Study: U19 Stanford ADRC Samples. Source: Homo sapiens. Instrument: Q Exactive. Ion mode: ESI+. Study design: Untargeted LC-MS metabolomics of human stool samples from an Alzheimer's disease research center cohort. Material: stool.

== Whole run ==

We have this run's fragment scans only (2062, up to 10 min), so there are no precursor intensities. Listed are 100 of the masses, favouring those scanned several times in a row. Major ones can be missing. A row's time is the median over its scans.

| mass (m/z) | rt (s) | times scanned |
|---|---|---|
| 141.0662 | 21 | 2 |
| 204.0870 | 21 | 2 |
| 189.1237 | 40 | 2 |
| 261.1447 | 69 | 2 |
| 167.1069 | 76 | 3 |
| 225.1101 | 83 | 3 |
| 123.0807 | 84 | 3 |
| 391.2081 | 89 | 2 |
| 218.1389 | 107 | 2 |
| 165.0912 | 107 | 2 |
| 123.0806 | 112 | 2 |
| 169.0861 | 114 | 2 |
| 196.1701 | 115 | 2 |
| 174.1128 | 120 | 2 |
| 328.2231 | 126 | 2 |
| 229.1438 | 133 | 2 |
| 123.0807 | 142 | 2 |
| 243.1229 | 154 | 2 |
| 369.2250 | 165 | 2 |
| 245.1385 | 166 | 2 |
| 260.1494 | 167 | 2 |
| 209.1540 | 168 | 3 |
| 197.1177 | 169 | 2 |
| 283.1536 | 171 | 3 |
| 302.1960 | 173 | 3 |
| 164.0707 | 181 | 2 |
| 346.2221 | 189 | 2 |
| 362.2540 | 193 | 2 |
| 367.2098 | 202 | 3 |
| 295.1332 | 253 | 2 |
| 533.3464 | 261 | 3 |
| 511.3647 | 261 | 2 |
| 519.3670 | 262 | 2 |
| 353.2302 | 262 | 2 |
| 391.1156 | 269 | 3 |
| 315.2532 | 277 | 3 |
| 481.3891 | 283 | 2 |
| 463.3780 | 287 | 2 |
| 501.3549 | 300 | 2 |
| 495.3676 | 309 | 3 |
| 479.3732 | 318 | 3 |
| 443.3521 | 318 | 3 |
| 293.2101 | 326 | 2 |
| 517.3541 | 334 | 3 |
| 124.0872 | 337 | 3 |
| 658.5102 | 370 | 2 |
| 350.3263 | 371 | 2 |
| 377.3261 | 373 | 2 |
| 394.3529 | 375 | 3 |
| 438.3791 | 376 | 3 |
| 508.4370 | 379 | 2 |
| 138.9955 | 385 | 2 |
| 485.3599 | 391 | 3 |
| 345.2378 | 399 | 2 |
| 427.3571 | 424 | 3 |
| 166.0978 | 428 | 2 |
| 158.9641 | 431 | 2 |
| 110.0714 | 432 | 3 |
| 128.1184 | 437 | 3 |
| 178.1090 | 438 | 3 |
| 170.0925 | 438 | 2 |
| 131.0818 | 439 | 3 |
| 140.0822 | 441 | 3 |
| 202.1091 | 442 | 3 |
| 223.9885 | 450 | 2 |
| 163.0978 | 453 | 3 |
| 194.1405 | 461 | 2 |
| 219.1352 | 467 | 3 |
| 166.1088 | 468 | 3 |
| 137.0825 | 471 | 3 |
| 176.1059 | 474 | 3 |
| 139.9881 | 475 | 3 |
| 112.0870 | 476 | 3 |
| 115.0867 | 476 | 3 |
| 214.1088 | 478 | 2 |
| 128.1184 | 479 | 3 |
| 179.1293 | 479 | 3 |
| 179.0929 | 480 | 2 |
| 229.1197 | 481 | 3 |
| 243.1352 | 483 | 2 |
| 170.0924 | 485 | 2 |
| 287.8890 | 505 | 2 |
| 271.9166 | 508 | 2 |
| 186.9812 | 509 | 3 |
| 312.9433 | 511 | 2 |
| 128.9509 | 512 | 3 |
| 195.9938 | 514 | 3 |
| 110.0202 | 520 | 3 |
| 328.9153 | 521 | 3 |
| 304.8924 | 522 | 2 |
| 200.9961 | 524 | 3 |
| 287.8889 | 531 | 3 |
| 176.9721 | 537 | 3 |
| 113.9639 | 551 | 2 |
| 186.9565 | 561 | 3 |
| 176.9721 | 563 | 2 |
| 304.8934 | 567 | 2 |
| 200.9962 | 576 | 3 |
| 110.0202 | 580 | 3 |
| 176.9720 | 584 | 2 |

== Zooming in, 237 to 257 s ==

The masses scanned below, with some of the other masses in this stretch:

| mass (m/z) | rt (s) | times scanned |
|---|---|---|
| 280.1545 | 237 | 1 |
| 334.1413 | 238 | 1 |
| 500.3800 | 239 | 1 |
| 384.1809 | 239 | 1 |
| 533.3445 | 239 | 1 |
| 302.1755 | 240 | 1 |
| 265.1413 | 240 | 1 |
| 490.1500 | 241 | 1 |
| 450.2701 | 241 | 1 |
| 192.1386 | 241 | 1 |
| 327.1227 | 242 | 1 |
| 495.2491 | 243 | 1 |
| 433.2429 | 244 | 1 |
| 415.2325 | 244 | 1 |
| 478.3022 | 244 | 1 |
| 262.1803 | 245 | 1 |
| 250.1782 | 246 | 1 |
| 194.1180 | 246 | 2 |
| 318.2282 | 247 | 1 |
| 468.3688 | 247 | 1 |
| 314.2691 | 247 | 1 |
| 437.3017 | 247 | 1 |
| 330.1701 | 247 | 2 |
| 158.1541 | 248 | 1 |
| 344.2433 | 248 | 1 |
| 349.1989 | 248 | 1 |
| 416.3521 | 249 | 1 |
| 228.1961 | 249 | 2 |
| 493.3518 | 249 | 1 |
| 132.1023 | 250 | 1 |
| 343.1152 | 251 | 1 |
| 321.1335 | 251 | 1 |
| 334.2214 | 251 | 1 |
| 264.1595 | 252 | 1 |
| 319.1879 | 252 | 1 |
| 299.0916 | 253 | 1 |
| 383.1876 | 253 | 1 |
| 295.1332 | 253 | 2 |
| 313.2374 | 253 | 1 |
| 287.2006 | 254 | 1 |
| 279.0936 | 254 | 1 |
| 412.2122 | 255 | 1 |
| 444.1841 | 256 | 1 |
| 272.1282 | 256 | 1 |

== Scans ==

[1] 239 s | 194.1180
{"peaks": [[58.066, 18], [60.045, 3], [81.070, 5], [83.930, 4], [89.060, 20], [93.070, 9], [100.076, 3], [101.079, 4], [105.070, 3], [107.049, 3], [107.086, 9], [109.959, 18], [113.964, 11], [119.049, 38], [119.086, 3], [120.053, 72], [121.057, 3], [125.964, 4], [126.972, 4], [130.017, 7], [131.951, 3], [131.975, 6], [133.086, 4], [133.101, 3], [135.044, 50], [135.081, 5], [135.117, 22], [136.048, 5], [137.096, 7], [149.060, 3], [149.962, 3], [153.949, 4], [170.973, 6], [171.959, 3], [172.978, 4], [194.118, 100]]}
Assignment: Likely formula C11H15NO2 ([M+H]+, ion C11H16NO2+). A better scan would help confirm this. Confidence 0.75.
Assigned peaks:
  194.118 C11H16NO2+ precursor
  149.060 C9H9O2+ (loss of C2H7N)
  137.096 C9H13O+ (loss of C2H3NO)
  135.117 C10H15+ (loss of CHNO2)
  135.081 C9H11O+ (loss of C2H5NO)
  135.044 C8H7O2+ (loss of C3H9N)
  133.101 C10H13+ (loss of CH3NO2)
  119.086 C9H11+ (loss of C2H5NO2)
  119.049 C8H7O+ (loss of C3H9NO)
  107.086 C8H11+ (loss of C3H5NO2)
  107.049 C7H7O+ (loss of C4H9NO)
  105.070 C8H9+ (loss of C3H7NO2)
  100.076 C5H10NO+ (loss of C6H6O)
  93.070 C7H9+ (loss of C4H7NO2)
  81.070 C6H9+ (loss of C5H7NO2)
  60.045 C2H6NO+ (loss of C9H10O)
  58.066 C3H8N+ (loss of C8H8O2)

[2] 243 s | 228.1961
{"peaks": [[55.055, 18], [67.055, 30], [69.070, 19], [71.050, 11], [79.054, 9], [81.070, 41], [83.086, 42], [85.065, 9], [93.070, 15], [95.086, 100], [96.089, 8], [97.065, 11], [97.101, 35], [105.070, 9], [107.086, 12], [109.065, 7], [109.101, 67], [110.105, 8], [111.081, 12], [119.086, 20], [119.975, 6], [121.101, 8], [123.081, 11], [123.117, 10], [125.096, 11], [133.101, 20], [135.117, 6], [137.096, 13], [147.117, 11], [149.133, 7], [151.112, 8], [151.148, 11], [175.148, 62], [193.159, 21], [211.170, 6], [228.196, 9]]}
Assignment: The ion is C13H26NO2+. Confidence 1.00. Class: Fatty Acyls.
Assigned peaks:
  228.196 C13H26NO2+ precursor
  211.170 C13H23O2+ (loss of NH3)
  193.159 C13H21O+ (loss of H2O + NH3)
  175.148 C13H19+ (loss of 2 H2O + NH3)
  151.148 C11H19+ (loss of C2H7NO2)
  151.112 C10H15O+
  149.133 C11H17+
  147.117 C11H15+
  135.117 C10H15+
  133.101 C10H13+
  125.096 C8H13O+ (loss of C5H13NO)
  123.117 C9H15+ (loss of C4H11NO2)
  123.081 C8H11O+
  121.101 C9H13+
  119.086 C9H11+
  111.081 C7H11O+ (loss of C6H15NO)
  109.101 C8H13+ (loss of C5H13NO2)
  109.065 C7H9O+
  107.086 C8H11+
  105.070 C8H9+
  97.101 C7H13+ (loss of C6H13NO2)
  97.065 C6H9O+ (loss of C7H17NO)
  95.086 C7H11+ (loss of C6H15NO2)
  93.070 C7H9+
  85.065 C5H9O+ (loss of C8H17NO)
  83.086 C6H11+ (loss of C7H15NO2)
  81.070 C6H9+ (loss of C7H17NO2)
  79.054 C6H7+
  71.050 C4H7O+ (loss of C9H19NO)
  69.070 C5H9+ (loss of C8H17NO2)
  67.055 C5H7+ (loss of C8H19NO2)
  55.055 C4H7+ (loss of C9H19NO2)

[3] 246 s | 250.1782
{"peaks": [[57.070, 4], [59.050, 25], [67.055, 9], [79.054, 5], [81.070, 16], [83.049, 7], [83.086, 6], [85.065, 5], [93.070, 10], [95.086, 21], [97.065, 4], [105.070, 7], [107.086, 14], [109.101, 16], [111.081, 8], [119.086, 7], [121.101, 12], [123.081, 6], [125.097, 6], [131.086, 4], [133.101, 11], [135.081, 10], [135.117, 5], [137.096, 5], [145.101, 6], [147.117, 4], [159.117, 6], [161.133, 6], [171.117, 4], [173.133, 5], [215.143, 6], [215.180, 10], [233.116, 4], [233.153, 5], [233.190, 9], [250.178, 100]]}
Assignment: [M+Na]+ of C13H25NO2; a weak lead is 13-aminotridec-8-enoic acid, NCCCCC=CCCCCCCC(=O)O or something close to it. Confidence 0.62. Class: Fatty Acyls. Another ion of the same compound would help confirm this.
Assigned peaks:
  250.178 C13H25NNaO2+ precursor
  173.133 C13H17+
  161.133 C12H17+
  159.117 C12H15+
  147.117 C11H15+
  145.101 C11H13+
  137.096 C9H13O+
  135.117 C10H15+
  135.081 C9H11O+
  133.101 C10H13+
  131.086 C10H11+
  125.097 C8H13O+ (loss of C5H12NNaO)
  123.081 C8H11O+
  121.101 C9H13+
  119.086 C9H11+
  111.081 C7H11O+ (loss of C6H14NNaO)
  109.101 C8H13+ (loss of C5H12NNaO2)
  107.086 C8H11+
  105.070 C8H9+
  97.065 C6H9O+ (loss of C7H16NNaO)
  95.086 C7H11+ (loss of C6H14NNaO2)
  93.070 C7H9+
  85.065 C5H9O+ (loss of C8H16NNaO)
  83.086 C6H11+ (loss of C7H14NNaO2)
  83.049 C5H7O+ (loss of C8H18NNaO)
  81.070 C6H9+ (loss of C7H16NNaO2)
  79.054 C6H7+
  67.055 C5H7+ (loss of C8H18NNaO2)
  59.050 C3H7O+ (loss of C10H18NNaO)
  57.070 C4H9+ (loss of C9H16NNaO2)

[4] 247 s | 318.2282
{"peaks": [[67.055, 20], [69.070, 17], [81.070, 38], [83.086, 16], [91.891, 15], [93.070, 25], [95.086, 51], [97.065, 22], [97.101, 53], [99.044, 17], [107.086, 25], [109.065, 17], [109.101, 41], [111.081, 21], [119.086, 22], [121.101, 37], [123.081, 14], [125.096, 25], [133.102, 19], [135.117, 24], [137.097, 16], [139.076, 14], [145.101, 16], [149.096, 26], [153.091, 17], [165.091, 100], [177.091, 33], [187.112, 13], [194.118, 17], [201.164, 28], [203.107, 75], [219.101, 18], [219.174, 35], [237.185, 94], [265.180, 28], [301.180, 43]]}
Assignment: Tentative composition C16H32NO5+. The call may need more than this one scan. Confidence 0.57.
Assigned peaks:
  265.180 C16H25O3+ (loss of 2 H2O + NH3)
  237.185 C15H25O2+
  219.174 C15H23O+
  201.164 C15H21+
  187.112 C13H15O+
  165.091 C10H13O2+
  153.091 C9H13O2+
  149.096 C10H13O+
  145.101 C11H13+
  139.076 C8H11O2+
  137.097 C9H13O+
  135.117 C10H15+
  133.102 C10H13+
  125.096 C8H13O+ (loss of C8H19NO4)
  123.081 C8H11O+
  121.101 C9H13+
  119.086 C9H11+
  111.081 C7H11O+
  109.101 C8H13+
  109.065 C7H9O+
  107.086 C8H11+
  99.044 C5H7O2+
  97.101 C7H13+
  97.065 C6H9O+
  95.086 C7H11+
  93.070 C7H9+
  83.086 C6H11+
  81.070 C6H9+
  69.070 C5H9+
  67.055 C5H7+

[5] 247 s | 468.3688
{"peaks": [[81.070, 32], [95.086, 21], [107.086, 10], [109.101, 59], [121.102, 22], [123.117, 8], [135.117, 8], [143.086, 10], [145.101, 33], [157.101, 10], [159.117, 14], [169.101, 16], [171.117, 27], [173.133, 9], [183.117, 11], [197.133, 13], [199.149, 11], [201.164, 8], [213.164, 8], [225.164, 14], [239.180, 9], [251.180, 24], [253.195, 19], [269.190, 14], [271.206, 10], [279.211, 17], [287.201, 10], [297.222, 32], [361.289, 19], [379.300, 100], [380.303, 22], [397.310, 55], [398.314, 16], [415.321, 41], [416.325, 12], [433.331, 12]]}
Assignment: Likely formula C27H46O5 ([M+NH4]+, ion C27H50NO5+). Confidence 0.95. Class: Steroids and steroid derivatives.
Assigned peaks:
  433.331 C27H45O4+ (loss of H2O + NH3)
  415.321 C27H43O3+ (loss of 2 H2O + NH3)
  397.310 C27H41O2+
  379.300 C27H39O+
  253.195 C19H25+
  251.180 C19H23+
  239.180 C18H23+
  225.164 C17H21+
  213.164 C16H21+
  201.164 C15H21+
  199.149 C15H19+
  197.133 C15H17+
  183.117 C14H15+
  173.133 C13H17+
  171.117 C13H15+
  169.101 C13H13+
  159.117 C12H15+
  157.101 C12H13+
  145.101 C11H13+
  143.086 C11H11+
  135.117 C10H15+
  123.117 C9H15+
  121.102 C9H13+
  109.101 C8H13+
  107.086 C8H11+
  95.086 C7H11+
  81.070 C6H9+

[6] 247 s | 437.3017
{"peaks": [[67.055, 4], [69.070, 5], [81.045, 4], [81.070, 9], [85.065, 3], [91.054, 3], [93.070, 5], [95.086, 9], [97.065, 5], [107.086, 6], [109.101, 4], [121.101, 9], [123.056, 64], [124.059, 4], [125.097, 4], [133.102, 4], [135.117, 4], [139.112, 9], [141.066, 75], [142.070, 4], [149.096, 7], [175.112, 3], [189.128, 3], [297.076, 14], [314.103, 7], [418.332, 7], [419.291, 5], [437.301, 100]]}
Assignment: Likely formula C24H40N2O5 ([M+H]+, ion C24H41N2O5+). Confidence 0.74.
Assigned peaks:
  437.301 C24H41N2O5+ precursor
  419.291 C24H39N2O4+ (loss of H2O)
  189.128 C13H17O+
  175.112 C12H15O+
  149.096 C10H13O+
  141.066 C6H9N2O2+
  139.112 C9H15O+
  135.117 C10H15+
  133.102 C10H13+
  125.097 C8H13O+
  123.056 C6H7N2O+
  121.101 C9H13+
  109.101 C8H13+
  107.086 C8H11+
  97.065 C6H9O+
  95.086 C7H11+
  93.070 C7H9+
  91.054 C7H7+
  85.065 C5H9O+
  81.070 C6H9+
  81.045 C4H5N2+
  69.070 C5H9+
  67.055 C5H7+

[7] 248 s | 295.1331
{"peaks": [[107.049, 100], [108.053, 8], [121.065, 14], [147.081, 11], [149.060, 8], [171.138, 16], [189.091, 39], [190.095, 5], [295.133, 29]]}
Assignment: The ion is C19H19O3+. Confidence 1.00. Class: Diarylheptanoids.
Assigned peaks:
  295.133 C19H19O3+ precursor
  189.091 C12H13O2+ (loss of C7H6O)
  149.060 C9H9O2+ (loss of C10H10O)
  147.081 C10H11O+ (loss of C9H8O2)
  121.065 C8H9O+ (loss of C11H10O2)
  107.049 C7H7O+ (loss of C12H12O2)

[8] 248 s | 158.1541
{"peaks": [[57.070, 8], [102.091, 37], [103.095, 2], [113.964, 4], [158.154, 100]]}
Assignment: Likely formula C9H19NO ([M+H]+, ion C9H20NO+). Confidence 0.97.
Assigned peaks:
  158.154 C9H20NO+ precursor
  102.091 C5H12NO+ (loss of C4H8)
  57.070 C4H9+ (loss of C5H11NO)

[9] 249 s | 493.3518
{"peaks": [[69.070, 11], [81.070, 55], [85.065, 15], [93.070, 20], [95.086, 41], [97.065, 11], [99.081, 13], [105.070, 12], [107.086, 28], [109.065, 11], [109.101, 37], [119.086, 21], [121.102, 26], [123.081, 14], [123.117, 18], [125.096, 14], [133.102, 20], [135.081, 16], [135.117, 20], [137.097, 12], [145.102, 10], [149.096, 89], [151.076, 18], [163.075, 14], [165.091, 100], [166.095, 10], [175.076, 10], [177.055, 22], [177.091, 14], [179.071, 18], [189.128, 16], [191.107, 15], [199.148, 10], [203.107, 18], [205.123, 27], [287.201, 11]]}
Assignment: Likely formula C29H48O6 ([M+H]+, ion C29H49O6+). Confidence 0.88. Class: Prenol lipids.
Assigned peaks:
  287.201 C19H27O2+
  205.123 C13H17O2+
  203.107 C13H15O2+
  199.148 C15H19+
  191.107 C12H15O2+
  189.128 C13H17O+
  179.071 C10H11O3+
  177.091 C11H13O2+
  177.055 C10H9O3+
  175.076 C11H11O2+
  165.091 C10H13O2+
  163.075 C10H11O2+
  151.076 C9H11O2+
  149.096 C10H13O+
  145.102 C11H13+
  137.097 C9H13O+
  135.117 C10H15+
  135.081 C9H11O+
  133.102 C10H13+
  125.096 C8H13O+
  123.117 C9H15+
  123.081 C8H11O+
  121.102 C9H13+
  119.086 C9H11+
  109.101 C8H13+
  109.065 C7H9O+
  107.086 C8H11+
  105.070 C8H9+
  99.081 C6H11O+
  97.065 C6H9O+
  95.086 C7H11+
  93.070 C7H9+
  85.065 C5H9O+
  81.070 C6H9+
  69.070 C5H9+

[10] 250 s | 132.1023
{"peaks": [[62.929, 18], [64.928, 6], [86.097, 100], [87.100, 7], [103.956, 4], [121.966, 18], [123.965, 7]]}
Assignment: Likely formula C6H13NO2 ([M+H]+, ion C6H14NO2+). Confidence 1.00. Class: Carboxylic acids and derivatives.
Ranked candidates for C6H13NO2 [M+H]+:
  34% Leucine, CC(C)CC(N)C(=O)O
  13% Isoleucine, CCC(C)C(N)C(=O)O
  53% other
Assigned peaks:
  86.097 C5H12N+ (loss of CH2O2)

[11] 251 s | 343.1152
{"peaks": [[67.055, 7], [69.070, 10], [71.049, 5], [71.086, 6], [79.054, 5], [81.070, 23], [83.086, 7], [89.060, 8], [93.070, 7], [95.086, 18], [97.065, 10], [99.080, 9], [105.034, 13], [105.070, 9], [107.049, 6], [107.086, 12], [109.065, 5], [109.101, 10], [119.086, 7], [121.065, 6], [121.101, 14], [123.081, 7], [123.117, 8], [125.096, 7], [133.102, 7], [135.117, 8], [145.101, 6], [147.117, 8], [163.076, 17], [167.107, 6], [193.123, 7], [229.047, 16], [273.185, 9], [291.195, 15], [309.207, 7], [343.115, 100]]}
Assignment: Tentative composition C17H20NaO6+. Confidence 0.83.
Assigned peaks:
  343.115 C17H20NaO6+ precursor
  229.047 C11H10NaO4+ (loss of C6H10O2)
  193.123 C12H17O2+ (loss of C5H3NaO4)
  167.107 C10H15O2+ (loss of C7H5NaO4)
  163.076 C10H11O2+ (loss of C7H9NaO4)
  147.117 C11H15+ (loss of C6H5NaO6)
  145.101 C11H13+ (loss of C6H7NaO6)
  135.117 C10H15+
  133.102 C10H13+
  125.096 C8H13O+
  123.117 C9H15+
  123.081 C8H11O+
  121.101 C9H13+
  121.065 C8H9O+
  119.086 C9H11+
  109.101 C8H13+
  109.065 C7H9O+
  107.086 C8H11+
  107.049 C7H7O+
  105.070 C8H9+
  105.034 C7H5O+
  99.080 C6H11O+
  97.065 C6H9O+
  95.086 C7H11+
  93.070 C7H9+
  89.060 C4H9O2+
  83.086 C6H11+
  81.070 C6H9+
  79.054 C6H7+
  71.086 C5H11+
  71.049 C4H7O+
  69.070 C5H9+
  67.055 C5H7+

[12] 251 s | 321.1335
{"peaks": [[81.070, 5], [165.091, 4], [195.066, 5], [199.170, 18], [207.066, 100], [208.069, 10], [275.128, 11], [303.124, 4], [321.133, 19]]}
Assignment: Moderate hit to mycophenolic acid, COc1c(C)c2c(c(O)c1CC=C(C)CCC(=O)O)C(=O)OC2; C17H20O6 as [M+H]+. The formula is firmer than the structure. Compound class: Isocoumarans.
Assigned peaks:
  321.133 C17H21O6+ precursor
  303.124 C17H19O5+ (loss of H2O)
  275.128 C16H19O4+ (loss of CH2O2)
  207.066 C11H11O4+ (loss of C6H10O2)
  195.066 C10H11O4+ (loss of C7H10O2)

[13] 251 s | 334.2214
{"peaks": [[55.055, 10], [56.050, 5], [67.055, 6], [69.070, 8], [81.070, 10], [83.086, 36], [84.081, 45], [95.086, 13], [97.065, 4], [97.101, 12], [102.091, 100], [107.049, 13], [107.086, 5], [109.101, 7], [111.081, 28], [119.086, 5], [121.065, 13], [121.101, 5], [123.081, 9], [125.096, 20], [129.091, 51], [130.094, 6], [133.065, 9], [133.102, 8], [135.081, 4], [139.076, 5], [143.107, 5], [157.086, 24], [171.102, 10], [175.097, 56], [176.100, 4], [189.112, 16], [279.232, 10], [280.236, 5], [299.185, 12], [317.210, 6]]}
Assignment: The ion is C16H32NO6+. Confidence 0.99.
Assigned peaks:
  299.185 C16H27O5+ (loss of H2O + NH3)
  189.112 C9H17O4+ (loss of C7H15NO2)
  175.097 C8H15O4+ (loss of C8H17NO2)
  171.102 C9H15O3+ (loss of C7H17NO3)
  157.086 C8H13O3+ (loss of C8H19NO3)
  143.107 C8H15O2+ (loss of C8H17NO4)
  139.076 C8H11O2+
  135.081 C9H11O+
  133.102 C10H13+
  133.065 C9H9O+
  129.091 C7H13O2+
  125.096 C8H13O+
  123.081 C8H11O+
  121.101 C9H13+
  121.065 C8H9O+
  119.086 C9H11+
  111.081 C7H11O+
  109.101 C8H13+
  107.086 C8H11+
  107.049 C7H7O+
  97.101 C7H13+
  97.065 C6H9O+
  95.086 C7H11+
  83.086 C6H11+
  81.070 C6H9+
  69.070 C5H9+
  67.055 C5H7+
  55.055 C4H7+

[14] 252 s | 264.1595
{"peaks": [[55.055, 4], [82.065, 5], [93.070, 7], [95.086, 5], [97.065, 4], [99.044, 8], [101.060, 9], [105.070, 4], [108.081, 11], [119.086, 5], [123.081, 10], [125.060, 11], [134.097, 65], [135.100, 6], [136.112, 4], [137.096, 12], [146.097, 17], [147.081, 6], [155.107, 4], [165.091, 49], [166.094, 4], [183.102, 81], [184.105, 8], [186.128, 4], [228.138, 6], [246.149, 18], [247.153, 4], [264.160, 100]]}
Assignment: The ion is C15H22NO3+. Confidence 0.99.
Assigned peaks:
  264.160 C15H22NO3+ precursor
  246.149 C15H20NO2+ (loss of H2O)
  228.138 C15H18NO+ (loss of 2 H2O)
  186.128 C13H16N+ (loss of C2H6O3)
  183.102 C10H15O3+ (loss of C5H7N)
  165.091 C10H13O2+ (loss of C5H9NO)
  155.107 C9H15O2+ (loss of C6H7NO)
  147.081 C10H11O+ (loss of C5H11NO2)
  146.097 C10H12N+ (loss of C5H10O3)
  137.096 C9H13O+ (loss of C6H9NO2)
  136.112 C9H14N+ (loss of C6H8O3)
  134.097 C9H12N+ (loss of C6H10O3)
  125.060 C7H9O2+ (loss of C8H13NO)
  123.081 C8H11O+ (loss of C7H11NO2)
  119.086 C9H11+ (loss of C6H11NO3)
  108.081 C7H10N+ (loss of C8H12O3)
  105.070 C8H9+ (loss of C7H13NO3)
  101.060 C5H9O2+ (loss of C10H13NO)
  99.044 C5H7O2+ (loss of C10H15NO)
  97.065 C6H9O+ (loss of C9H13NO2)
  95.086 C7H11+ (loss of C8H11NO3)
  93.070 C7H9+ (loss of C8H13NO3)
  82.065 C5H8N+ (loss of C10H14O3)
  55.055 C4H7+

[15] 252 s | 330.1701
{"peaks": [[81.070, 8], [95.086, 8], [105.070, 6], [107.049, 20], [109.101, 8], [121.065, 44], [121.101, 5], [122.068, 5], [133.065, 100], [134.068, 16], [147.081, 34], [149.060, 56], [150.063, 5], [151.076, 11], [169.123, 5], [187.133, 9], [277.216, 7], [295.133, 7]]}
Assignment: Likely formula C19H20O4 ([M+NH4]+, ion C19H24NO4+). Confidence 0.99.
Ranked candidates for C19H20O4 [M+NH4]+:
  19% O=C(CCc1cccc(O)c1)CC(=O)CCc1cccc(O)c1 (in silico)
  81% other
Assigned peaks:
  295.133 C19H19O3+ (loss of H2O + NH3)
  187.133 C10H19O3+ (loss of C9H5NO)
  169.123 C10H17O2+ (loss of C9H7NO2)
  151.076 C9H11O2+ (loss of C10H13NO2)
  149.060 C9H9O2+ (loss of C10H15NO2)
  147.081 C10H11O+ (loss of C9H13NO3)
  133.065 C9H9O+ (loss of C10H15NO3)
  121.101 C9H13+
  121.065 C8H9O+
  109.101 C8H13+
  107.049 C7H7O+
  105.070 C8H9+
  95.086 C7H11+
  81.070 C6H9+

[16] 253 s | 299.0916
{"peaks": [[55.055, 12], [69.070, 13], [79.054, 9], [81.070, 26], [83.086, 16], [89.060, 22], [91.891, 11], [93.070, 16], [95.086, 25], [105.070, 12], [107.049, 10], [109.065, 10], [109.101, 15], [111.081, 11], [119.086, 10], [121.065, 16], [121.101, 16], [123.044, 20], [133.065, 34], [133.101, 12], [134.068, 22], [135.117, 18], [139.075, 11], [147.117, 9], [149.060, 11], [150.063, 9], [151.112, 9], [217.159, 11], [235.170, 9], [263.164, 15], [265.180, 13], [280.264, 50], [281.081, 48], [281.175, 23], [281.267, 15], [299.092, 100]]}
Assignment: Tentative composition C17H15O5+.

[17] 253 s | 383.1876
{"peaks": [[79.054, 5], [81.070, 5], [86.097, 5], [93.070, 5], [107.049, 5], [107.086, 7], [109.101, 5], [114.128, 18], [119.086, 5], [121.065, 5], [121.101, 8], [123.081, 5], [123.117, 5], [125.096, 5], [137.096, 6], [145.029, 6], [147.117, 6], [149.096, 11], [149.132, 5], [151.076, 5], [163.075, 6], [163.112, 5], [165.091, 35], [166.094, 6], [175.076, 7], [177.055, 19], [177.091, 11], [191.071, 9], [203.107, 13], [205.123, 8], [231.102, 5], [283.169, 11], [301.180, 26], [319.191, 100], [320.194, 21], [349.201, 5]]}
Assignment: By mass alone: 149.096 C10H13O+, 147.117 C11H15+, 137.096 C9H13O+, 125.096 C8H13O+, 123.081 C8H11O+, 121.101 C9H13+, 121.065 C8H9O+, 114.128 C7H16N+, 109.101 C8H13+, 107.086 C8H11+, 93.070 C7H9+, 81.070 C6H9+.

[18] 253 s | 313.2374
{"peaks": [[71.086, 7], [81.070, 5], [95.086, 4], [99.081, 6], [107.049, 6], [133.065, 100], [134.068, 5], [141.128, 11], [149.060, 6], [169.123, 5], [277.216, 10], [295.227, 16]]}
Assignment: The ion is C18H33O4+. Confidence 1.00.
Assigned peaks:
  295.227 C18H31O3+ (loss of H2O)
  277.216 C18H29O2+ (loss of 2 H2O)
  169.123 C10H17O2+ (loss of C8H16O2)
  149.060 C9H9O2+
  141.128 C9H17O+ (loss of C9H16O3)
  133.065 C9H9O+
  107.049 C7H7O+
  99.081 C6H11O+
  95.086 C7H11+
  81.070 C6H9+
  71.086 C5H11+

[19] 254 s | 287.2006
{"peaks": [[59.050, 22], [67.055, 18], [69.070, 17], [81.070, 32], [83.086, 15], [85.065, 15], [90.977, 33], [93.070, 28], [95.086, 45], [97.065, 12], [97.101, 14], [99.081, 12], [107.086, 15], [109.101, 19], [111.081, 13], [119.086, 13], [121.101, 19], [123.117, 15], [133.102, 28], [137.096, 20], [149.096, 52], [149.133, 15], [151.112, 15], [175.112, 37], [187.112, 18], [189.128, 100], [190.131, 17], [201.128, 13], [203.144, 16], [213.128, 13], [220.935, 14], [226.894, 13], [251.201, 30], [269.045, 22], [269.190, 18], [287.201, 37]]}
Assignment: The ion is C19H27O2+. Confidence 0.99.
Assigned peaks:
  287.201 C19H27O2+ precursor
  269.190 C19H25O+ (loss of H2O)
  213.128 C15H17O+ (loss of C4H10O)
  203.144 C14H19O+ (loss of C5H8O)
  201.128 C14H17O+ (loss of C5H10O)
  189.128 C13H17O+ (loss of C6H10O)
  187.112 C13H15O+ (loss of C6H12O)
  175.112 C12H15O+ (loss of C7H12O)
  151.112 C10H15O+ (loss of C9H12O)
  149.133 C11H17+ (loss of C8H10O2)
  149.096 C10H13O+ (loss of C9H14O)
  137.096 C9H13O+ (loss of C10H14O)
  133.102 C10H13+ (loss of C9H14O2)
  123.117 C9H15+ (loss of C10H12O2)
  121.101 C9H13+ (loss of C10H14O2)
  119.086 C9H11+ (loss of C10H16O2)
  111.081 C7H11O+ (loss of C12H16O)
  109.101 C8H13+ (loss of C11H14O2)
  107.086 C8H11+ (loss of C11H16O2)
  99.081 C6H11O+ (loss of C13H16O)
  97.101 C7H13+ (loss of C12H14O2)
  97.065 C6H9O+ (loss of C13H18O)
  95.086 C7H11+ (loss of C12H16O2)
  93.070 C7H9+ (loss of C12H18O2)
  85.065 C5H9O+
  83.086 C6H11+
  81.070 C6H9+
  69.070 C5H9+
  67.055 C5H7+
  59.050 C3H7O+

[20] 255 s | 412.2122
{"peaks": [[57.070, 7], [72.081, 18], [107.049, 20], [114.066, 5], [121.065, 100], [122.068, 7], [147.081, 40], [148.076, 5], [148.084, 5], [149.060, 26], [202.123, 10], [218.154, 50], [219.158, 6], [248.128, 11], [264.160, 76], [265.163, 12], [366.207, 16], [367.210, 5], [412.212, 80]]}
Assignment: The ion is C24H30NO5+. Confidence 0.99.
Assigned peaks:
  412.212 C24H30NO5+ precursor
  366.207 C23H28NO3+ (loss of CH2O2)
  264.160 C15H22NO3+ (loss of C9H8O2)
  248.128 C14H18NO3+ (loss of C10H12O2)
  218.154 C14H20NO+ (loss of C10H10O4)
  202.123 C13H16NO+
  149.060 C9H9O2+
  148.076 C9H10NO+
  147.081 C10H11O+
  121.065 C8H9O+
  107.049 C7H7O+
  72.081 C4H10N+
  57.070 C4H9+

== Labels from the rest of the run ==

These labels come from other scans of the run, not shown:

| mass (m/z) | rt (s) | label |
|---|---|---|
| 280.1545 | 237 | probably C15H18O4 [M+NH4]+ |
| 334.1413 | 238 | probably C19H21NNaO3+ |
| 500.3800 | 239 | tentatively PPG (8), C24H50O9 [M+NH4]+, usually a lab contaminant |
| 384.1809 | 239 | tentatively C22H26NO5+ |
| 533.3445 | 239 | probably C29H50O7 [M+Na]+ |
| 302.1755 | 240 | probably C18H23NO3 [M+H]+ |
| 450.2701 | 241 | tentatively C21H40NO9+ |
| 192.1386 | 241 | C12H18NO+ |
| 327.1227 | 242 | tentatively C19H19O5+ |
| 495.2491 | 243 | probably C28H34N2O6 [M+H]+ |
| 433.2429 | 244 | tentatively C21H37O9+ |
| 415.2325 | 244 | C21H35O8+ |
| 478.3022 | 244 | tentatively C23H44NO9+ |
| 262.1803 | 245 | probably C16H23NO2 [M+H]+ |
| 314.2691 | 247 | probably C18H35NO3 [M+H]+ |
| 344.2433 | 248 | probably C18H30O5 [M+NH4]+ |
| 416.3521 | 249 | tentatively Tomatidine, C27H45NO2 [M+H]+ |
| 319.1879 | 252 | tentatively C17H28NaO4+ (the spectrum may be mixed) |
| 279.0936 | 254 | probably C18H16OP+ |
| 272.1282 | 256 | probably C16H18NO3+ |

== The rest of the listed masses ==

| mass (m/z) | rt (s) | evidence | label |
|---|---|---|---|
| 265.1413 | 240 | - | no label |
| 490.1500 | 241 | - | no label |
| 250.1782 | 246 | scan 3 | tentatively 13-aminotridec-8-enoic acid or an isomer, C13H25NO2 [M+Na]+ |
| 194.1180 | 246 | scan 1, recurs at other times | probably C11H15NO2 [M+H]+ (perhaps background, or a peak's tail) |
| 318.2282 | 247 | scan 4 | tentatively C16H32NO5+ |
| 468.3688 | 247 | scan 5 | probably C27H46O5 [M+NH4]+ |
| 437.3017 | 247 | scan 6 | probably C24H40N2O5 [M+H]+ |
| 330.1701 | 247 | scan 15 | probably C19H20O4 [M+NH4]+ |
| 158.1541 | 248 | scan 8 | probably C9H19NO [M+H]+ |
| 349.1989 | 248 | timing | probably [M+Na]+ of the molecule that gives 344.2433 (C18H30O5) |
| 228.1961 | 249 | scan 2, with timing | probably [M+H]+ of the molecule that gives 250.1782 (tentatively 13-aminotridec-8-enoic acid or an isomer) |
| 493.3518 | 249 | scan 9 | probably C29H48O6 [M+H]+ |
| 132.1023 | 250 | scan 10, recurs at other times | probably C6H13NO2 [M+H]+ (perhaps background, or a peak's tail) |
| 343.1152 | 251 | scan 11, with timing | probably [M+Na]+ of the molecule that gives 321.1335 (tentatively mycophenolic acid or an isomer) |
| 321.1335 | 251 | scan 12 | tentatively mycophenolic acid or an isomer, C17H20O6 [M+H]+ |
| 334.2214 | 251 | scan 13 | C16H32NO6+ |
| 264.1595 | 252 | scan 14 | C15H22NO3+ |
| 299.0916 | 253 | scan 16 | tentatively C17H15O5+ |
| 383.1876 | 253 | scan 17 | no label |
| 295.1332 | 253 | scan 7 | C19H19O3+ |
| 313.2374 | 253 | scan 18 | C18H33O4+ |
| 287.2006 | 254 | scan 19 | C19H27O2+ |
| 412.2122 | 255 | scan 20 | C24H30NO5+ |
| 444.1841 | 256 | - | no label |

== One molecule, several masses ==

- At 246 s, 2 masses probably come from one molecule, tentatively 13-aminotridec-8-enoic acid or an isomer (C13H25NO2): 250.1782 [M+Na]+ and 228.1961 [M+H]+.
- At 248 s, 2 masses probably come from one molecule, C18H30O5: 344.2433 [M+NH4]+ and 349.1989 [M+Na]+.
- At 251 s, 2 masses probably come from one molecule, tentatively mycophenolic acid or an isomer (C17H20O6): 321.1335 [M+H]+ and 343.1152 [M+Na]+.